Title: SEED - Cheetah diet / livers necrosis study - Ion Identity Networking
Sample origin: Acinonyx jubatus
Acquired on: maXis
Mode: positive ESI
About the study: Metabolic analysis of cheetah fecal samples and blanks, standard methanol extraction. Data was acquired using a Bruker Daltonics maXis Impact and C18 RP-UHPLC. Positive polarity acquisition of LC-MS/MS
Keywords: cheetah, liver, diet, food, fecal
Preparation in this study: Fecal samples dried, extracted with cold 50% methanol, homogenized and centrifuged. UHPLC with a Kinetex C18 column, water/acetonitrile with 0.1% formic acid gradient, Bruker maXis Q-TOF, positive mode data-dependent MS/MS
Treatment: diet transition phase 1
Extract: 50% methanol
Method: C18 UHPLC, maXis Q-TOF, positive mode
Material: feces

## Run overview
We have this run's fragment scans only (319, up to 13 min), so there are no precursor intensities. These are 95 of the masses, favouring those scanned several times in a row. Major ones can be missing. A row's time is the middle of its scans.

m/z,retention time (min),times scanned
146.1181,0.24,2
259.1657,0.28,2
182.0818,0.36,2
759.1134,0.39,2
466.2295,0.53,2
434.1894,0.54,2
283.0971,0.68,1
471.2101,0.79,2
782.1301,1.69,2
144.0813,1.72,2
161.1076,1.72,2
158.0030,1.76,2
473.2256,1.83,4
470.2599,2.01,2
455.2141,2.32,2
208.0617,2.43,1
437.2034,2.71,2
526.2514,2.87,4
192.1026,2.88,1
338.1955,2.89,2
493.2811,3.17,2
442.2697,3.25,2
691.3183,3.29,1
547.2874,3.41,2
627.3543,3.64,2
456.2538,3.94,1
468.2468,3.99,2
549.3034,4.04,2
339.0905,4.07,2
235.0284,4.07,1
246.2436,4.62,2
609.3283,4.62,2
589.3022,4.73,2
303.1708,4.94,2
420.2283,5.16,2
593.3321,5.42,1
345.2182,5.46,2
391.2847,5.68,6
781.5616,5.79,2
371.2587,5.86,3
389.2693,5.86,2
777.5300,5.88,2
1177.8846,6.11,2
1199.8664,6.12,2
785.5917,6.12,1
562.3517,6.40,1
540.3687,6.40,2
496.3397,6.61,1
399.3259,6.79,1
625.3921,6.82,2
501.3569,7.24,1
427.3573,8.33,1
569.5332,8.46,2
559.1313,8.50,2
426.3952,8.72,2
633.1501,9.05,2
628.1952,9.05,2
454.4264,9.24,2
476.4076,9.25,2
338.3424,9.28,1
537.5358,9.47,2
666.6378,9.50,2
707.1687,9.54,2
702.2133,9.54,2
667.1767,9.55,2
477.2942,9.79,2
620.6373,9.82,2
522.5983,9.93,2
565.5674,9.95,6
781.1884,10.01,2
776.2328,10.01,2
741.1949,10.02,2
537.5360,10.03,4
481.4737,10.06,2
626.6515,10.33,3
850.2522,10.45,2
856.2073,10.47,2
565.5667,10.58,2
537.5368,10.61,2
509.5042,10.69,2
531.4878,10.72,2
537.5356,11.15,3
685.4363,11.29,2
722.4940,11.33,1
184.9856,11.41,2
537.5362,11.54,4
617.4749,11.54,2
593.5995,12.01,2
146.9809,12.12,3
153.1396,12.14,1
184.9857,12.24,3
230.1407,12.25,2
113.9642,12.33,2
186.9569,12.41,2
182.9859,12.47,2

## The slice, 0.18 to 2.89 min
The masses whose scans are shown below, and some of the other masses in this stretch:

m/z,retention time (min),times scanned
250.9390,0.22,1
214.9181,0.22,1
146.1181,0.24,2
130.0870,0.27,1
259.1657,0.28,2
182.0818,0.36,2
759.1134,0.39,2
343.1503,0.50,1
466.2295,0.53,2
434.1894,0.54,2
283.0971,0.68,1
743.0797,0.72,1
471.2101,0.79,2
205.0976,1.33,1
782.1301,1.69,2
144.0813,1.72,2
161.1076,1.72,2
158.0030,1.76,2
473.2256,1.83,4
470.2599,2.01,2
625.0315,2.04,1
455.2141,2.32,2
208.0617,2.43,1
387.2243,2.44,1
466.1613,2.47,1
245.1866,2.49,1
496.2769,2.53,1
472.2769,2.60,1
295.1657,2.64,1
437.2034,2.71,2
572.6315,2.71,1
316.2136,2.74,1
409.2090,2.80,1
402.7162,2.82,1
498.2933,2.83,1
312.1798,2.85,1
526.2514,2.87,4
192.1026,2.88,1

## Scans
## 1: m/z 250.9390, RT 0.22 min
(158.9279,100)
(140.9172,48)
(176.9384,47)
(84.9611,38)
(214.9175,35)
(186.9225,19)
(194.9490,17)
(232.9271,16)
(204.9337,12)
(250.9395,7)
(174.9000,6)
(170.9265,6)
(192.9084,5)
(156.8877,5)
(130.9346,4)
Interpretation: Likely inorganic or metal-containing ion.

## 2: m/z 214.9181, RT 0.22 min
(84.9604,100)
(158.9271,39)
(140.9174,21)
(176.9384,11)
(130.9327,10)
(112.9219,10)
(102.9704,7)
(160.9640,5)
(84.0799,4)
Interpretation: Likely inorganic or metal-containing ion.

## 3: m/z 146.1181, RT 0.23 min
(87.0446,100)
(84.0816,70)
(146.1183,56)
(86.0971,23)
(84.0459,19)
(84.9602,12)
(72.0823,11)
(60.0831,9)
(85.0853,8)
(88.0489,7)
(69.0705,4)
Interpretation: Tentatively Acetylcholine, CC(=O)OCC[N+](C)(C)C (C7H16NO2, [M]+).
Annotated peaks: 69.0705: C5H9+ loss of C2H7NO2 | 84.0816: C5H10N+ loss of C2H6O2 | 86.0971: C5H12N+ loss of C2H4O2 | 87.0446: C4H7O2+ loss of C3H9N | 146.1183: C7H16NO2+ (precursor)
Ranked candidates for C7H16NO2 [M]+: Acetylcholine, CC(=O)OCC[N+](C)(C)C, p=0.55 | Deoxycarnitine, C[N+](C)(C)CCCC(=O)O, p=0.09 | something else, p=0.36

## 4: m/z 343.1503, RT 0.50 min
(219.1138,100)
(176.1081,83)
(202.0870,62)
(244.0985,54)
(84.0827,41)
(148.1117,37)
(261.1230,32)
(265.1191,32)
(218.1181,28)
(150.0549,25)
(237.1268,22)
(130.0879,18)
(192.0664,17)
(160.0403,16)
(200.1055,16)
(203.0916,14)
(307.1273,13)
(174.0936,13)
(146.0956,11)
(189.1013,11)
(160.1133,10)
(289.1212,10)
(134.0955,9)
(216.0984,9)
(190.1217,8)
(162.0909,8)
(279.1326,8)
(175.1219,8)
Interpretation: C15H23N2O7+; most likely C15H22N2O7 as [M+H]+. No structure assigned. Likely class: Carboxylic acids and derivatives.
Annotated peaks: 150.0549: C8H8NO2+ loss of C7H15NO5 | 160.0403: C9H6NO2+ | 160.1133: C11H14N+ loss of C4H9NO7 | 176.1081: C11H14NO+ loss of C4H9NO6 | 192.0664: C10H10NO3+ loss of C5H13NO4 | 202.0870: C12H12NO2+ | 218.1181: C13H16NO2+ loss of C2H7NO5 | 219.1138: C12H15N2O2+ loss of C3H8O5 | 244.0985: C14H14NO3+ | 261.1230: C14H17N2O3+ | 265.1191: C13H17N2O4+ loss of C2H6O3 | 289.1212: C15H17N2O4+ loss of 3 H2O
Ranked candidates for C15H22N2O7 [M+H]+: NC(CCCCn1c(C(=O)O)ccc1C1OCC(O)C1O)C(=O)O (in silico), p=0.13 | something else, p=0.87

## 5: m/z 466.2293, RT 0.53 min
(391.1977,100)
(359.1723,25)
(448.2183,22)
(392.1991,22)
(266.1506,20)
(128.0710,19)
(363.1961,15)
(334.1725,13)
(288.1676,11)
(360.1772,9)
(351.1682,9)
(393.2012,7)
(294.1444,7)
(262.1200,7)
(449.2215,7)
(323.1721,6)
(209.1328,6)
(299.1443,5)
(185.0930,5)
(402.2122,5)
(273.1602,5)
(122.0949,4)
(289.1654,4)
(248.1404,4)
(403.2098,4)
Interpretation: Neutral losses: H2O to 448.2183, C2H5NO2 to 391.1977.

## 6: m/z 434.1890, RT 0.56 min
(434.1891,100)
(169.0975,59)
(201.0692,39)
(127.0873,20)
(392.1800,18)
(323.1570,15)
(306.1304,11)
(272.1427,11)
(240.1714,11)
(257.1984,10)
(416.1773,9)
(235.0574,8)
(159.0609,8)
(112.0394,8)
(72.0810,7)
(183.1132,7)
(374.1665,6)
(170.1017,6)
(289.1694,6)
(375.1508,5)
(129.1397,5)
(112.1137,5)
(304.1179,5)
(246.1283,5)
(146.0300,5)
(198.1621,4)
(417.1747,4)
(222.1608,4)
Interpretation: C17H32N5O4S2+; most likely C17H31N5O4S2 as [M+H]+. No structure assigned. A better scan would help confirm this.
Annotated peaks: 72.0810: C4H10N+ | 112.0394: C5H6NO2+ | 127.0873: C6H11N2O+ | 129.1397: C7H17N2+ | 169.0975: C8H13N2O2+ | 183.1132: C9H15N2O2+ | 201.0692: C8H13N2O2S+ | 222.1608: C12H20N3O+ | 240.1714: C12H22N3O2+ loss of C5H10N2O2S2 | 246.1283: C10H20N3O2S+ loss of C7H12N2O2S | 257.1984: C12H25N4O2+ loss of C5H7NO2S2 | 272.1427: C12H22N3O2S+ loss of C5H10N2O2S | 289.1694: C12H25N4O2S+ loss of C5H7NO2S | 306.1304: C12H24N3O2S2+ loss of C5H8N2O2 | 392.1800: C15H30N5O3S2+ loss of C2H2O | 434.1891: C17H32N5O4S2+ (precursor)

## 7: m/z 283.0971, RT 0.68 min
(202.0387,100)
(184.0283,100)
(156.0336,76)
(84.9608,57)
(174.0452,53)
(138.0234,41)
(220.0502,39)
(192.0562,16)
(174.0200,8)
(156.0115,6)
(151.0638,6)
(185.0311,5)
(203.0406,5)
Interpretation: Reads as calcium adduct ion (CaC11H19N2O4+).

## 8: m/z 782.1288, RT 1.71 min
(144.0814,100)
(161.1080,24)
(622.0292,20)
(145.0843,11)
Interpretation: Low-mass fragments fit 161.1080 C10H13N2+, 144.0814 C10H10N+.

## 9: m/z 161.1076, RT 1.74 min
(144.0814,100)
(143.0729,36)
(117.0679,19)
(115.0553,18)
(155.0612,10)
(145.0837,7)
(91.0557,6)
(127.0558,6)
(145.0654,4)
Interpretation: Likely Tryptamine, NCCc1c[nH]c2ccccc12 (C10H12N2, [M+H]+). Likely class: Indoles and derivatives.
Annotated peaks: 115.0553: C9H7+ loss of CH6N2 | 143.0729: C10H9N+• | 144.0814: C10H10N+ loss of NH3
Ranked candidates for C10H12N2 [M+H]+: Tryptamine, NCCc1c[nH]c2ccccc12, p=0.83 | something else, p=0.17

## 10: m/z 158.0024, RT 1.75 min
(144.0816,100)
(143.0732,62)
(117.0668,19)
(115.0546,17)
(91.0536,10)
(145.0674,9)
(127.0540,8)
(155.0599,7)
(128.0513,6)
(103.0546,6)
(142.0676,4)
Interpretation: Unknown.

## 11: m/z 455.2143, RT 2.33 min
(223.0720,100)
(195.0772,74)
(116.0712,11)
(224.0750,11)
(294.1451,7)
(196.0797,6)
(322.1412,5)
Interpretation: Low-mass fragments fit 116.0712 C5H10NO2+. Tentative formulas, best first: C20H31N4O8+ 0.10.

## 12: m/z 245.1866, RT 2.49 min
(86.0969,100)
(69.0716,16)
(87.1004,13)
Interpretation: C12H25N2O3+; most likely C12H24N2O3 as [M+H]+. No structure assigned. Likely class: Carboxylic acids and derivatives.
Annotated peaks: 86.0969: C5H12N+ loss of C7H13NO3
Ranked candidates for C12H24N2O3 [M+H]+: Isoleucylisoleucine, CCC(C)C(N)C(=O)NC(C(=O)O)C(C)CC, p=0.06 | Leucylleucine, CC(C)CC(N)C(=O)NC(CC(C)C)C(=O)O, p=0.05 | H-Leu-Ile-OH, CCC(C)C(NC(=O)C(N)CC(C)C)C(=O)O, p=0.05 | H-Ile-Leu-OH, CCC(C)C(N)C(=O)NC(CC(C)C)C(=O)O, p=0.04 | something else, p=0.80

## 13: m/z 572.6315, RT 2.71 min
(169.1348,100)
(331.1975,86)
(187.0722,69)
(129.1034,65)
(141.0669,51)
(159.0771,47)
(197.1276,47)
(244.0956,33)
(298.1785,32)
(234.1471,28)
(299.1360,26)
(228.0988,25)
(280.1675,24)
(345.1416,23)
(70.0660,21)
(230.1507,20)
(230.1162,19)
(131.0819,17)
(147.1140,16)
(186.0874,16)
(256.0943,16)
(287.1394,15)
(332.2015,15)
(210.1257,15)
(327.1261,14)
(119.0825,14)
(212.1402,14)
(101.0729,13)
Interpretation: Low-mass fragments fit 169.1348 C9H17N2O+, 159.0771 C6H11N2O3+, 131.0819 C5H11N2O2+, 129.1034 C6H13N2O+, 70.0660 C4H8N+.

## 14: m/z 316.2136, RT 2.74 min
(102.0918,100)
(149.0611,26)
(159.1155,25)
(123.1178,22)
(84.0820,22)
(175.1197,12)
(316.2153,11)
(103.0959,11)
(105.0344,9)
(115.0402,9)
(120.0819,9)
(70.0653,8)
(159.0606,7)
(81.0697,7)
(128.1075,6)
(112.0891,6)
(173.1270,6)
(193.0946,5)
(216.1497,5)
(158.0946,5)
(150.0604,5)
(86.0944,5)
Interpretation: C16H30NO5+; most likely C16H29NO5 as [M+H]+. No structure assigned. Likely class: Fatty Acyls.
Annotated peaks: 70.0653: C4H8N+ | 81.0697: C6H9+ | 84.0820: C5H10N+ | 102.0918: C5H12NO+ | 105.0344: C7H5O+ | 115.0402: C5H7O3+ | 120.0819: C8H10N+ | 123.1178: C9H15+ loss of C7H15NO5 | 128.1075: C7H14NO+ loss of C9H16O4 | 149.0611: C9H9O2+ | 316.2153: C16H30NO5+ (precursor)
Ranked candidates for C16H29NO5 [M+H]+: COC(=O)CCC(=O)OCCN1C(C)(C)CC(O)CC1(C)C, p=0.21 | COC(=O)CCC(=O)OC1CC(C)(C)N(CCO)C(C)(C)C1 (in silico), p=0.06 | something else, p=0.73

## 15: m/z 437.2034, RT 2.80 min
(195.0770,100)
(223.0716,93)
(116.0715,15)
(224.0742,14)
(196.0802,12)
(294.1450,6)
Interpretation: Best ion formula, uncertain: C20H29N4O7+.
Annotated peaks: 116.0715: C5H10NO2+ | 195.0770: C9H11N2O3+ | 223.0716: C10H11N2O4+ | 294.1450: C14H20N3O4+ loss of C6H9NO3

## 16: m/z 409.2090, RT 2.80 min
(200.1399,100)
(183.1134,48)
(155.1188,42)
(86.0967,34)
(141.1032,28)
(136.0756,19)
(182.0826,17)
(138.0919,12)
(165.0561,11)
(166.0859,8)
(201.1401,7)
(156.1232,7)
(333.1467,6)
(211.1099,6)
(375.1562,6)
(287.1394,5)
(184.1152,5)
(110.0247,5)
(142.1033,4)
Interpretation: [M+H]+ of C19H28N4O6; a weak lead is Asn-Leu-Tyr, CC(C)CC(NC(=O)C(N)CC(N)=O)C(=O)NC(Cc1ccc(O)cc1)C(=O)O or something close to it. Likely class: Polypeptides.
Annotated peaks: 86.0967: C5H12N+ | 110.0247: C5H4NO2+ | 136.0756: C8H10NO+ | 138.0919: C8H12NO+ | 141.1032: C7H13N2O+ | 155.1188: C8H15N2O+ | 165.0561: C9H9O3+ | 182.0826: C9H12NO3+ | 183.1134: C9H15N2O2+ | 200.1399: C9H18N3O2+ | 201.1401: C13H17N2+ | 211.1099: C10H15N2O3+ loss of C9H14N2O3 | 287.1394: C16H19N2O3+ loss of C3H10N2O3 | 333.1467: C17H21N2O5+ loss of C2H8N2O
Ranked candidates for C19H28N4O6 [M+H]+: Asn-Leu-Tyr, CC(C)CC(NC(=O)C(N)CC(N)=O)C(=O)NC(Cc1ccc(O)cc1)C(=O)O, p=0.42 | Asn-Ile-Tyr, CCC(C)C(NC(=O)C(N)CC(N)=O)C(=O)NC(Cc1ccc(O)cc1)C(=O)O, p=0.10 | something else, p=0.48

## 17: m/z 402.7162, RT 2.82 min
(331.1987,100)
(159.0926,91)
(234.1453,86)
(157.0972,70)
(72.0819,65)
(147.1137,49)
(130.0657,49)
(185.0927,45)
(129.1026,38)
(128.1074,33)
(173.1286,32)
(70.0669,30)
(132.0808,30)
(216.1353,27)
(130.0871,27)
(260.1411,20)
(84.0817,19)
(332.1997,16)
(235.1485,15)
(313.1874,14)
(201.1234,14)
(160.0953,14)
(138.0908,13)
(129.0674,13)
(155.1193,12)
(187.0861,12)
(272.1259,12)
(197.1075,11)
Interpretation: Low-mass fragments fit 159.0926 C10H11N2+, 155.1193 C8H15N2O+, 132.0808 C9H10N+, 130.0871 C6H12NO2+, 130.0657 C9H8N+, 84.0817 C5H10N+, 72.0819 C4H10N+.

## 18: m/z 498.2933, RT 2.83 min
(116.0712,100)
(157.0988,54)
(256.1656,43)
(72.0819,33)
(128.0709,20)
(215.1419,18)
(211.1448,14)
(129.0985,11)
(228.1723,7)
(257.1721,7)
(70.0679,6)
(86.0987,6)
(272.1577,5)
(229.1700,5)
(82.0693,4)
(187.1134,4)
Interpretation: C23H40N5O7+; most likely C23H39N5O7 as [M+H]+. No structure assigned.
Annotated peaks: 72.0819: C4H10N+ | 116.0712: C5H10NO2+ | 128.0709: C6H10NO2+ | 157.0988: C7H13N2O2+ | 187.1134: C13H15O+ | 211.1448: C11H19N2O2+ | 215.1419: C13H17N3+• | 228.1723: C11H22N3O2+ | 229.1700: C15H21N2+ | 256.1656: C12H22N3O3+ | 272.1577: C7H22N5O6+

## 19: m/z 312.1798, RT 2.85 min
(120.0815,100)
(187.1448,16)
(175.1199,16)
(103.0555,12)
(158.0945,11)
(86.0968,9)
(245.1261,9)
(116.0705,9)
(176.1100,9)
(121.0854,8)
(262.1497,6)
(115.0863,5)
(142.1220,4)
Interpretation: Low-mass fragments fit 120.0815 C8H10N+, 116.0705 C5H10NO2+, 115.0863 C5H11N2O+, 103.0555 C8H7+, 86.0968 C5H12N+.

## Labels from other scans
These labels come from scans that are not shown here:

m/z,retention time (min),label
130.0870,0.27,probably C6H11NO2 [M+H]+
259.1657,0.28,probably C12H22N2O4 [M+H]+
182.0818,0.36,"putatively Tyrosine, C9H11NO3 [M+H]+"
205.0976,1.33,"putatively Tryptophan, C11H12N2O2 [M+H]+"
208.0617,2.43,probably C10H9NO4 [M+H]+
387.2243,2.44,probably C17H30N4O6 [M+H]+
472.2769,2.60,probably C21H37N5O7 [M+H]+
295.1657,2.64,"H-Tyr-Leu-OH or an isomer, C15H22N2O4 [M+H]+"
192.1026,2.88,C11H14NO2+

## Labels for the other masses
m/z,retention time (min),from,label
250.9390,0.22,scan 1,probably an inorganic or metal-containing ion
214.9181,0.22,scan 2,probably an inorganic or metal-containing ion
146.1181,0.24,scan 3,"tentatively Acetylcholine, C7H16NO2 [M]+"
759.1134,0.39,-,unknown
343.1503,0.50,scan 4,probably C15H22N2O7 [M+H]+
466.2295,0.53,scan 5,unknown
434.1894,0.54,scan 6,probably C17H31N5O4S2 [M+H]+
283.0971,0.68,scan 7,probably a calcium adduct ion
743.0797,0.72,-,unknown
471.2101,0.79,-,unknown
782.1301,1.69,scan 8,unknown
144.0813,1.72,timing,probably [M+H-NH3]+ of the molecule that gives 161.1076 (likely Tryptamine)
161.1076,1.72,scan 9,"likely Tryptamine, C10H12N2 [M+H]+"
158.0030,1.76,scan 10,unknown
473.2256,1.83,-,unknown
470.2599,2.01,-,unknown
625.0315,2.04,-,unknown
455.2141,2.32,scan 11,unknown
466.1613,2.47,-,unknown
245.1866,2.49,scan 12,probably C12H24N2O3 [M+H]+
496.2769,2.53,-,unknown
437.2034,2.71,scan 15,tentatively C20H29N4O7+
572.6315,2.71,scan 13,unknown
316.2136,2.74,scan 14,probably C16H29NO5 [M+H]+
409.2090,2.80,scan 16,"tentatively Asn-Leu-Tyr or an isomer, C19H28N4O6 [M+H]+"
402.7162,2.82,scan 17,unknown
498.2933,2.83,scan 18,probably C23H39N5O7 [M+H]+
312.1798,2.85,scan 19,unknown
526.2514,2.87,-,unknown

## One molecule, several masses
- At 1.72 min, 2 masses probably come from one molecule, likely Tryptamine (C10H12N2): 161.1076 [M+H]+ and 144.0813 [M+H-NH3]+.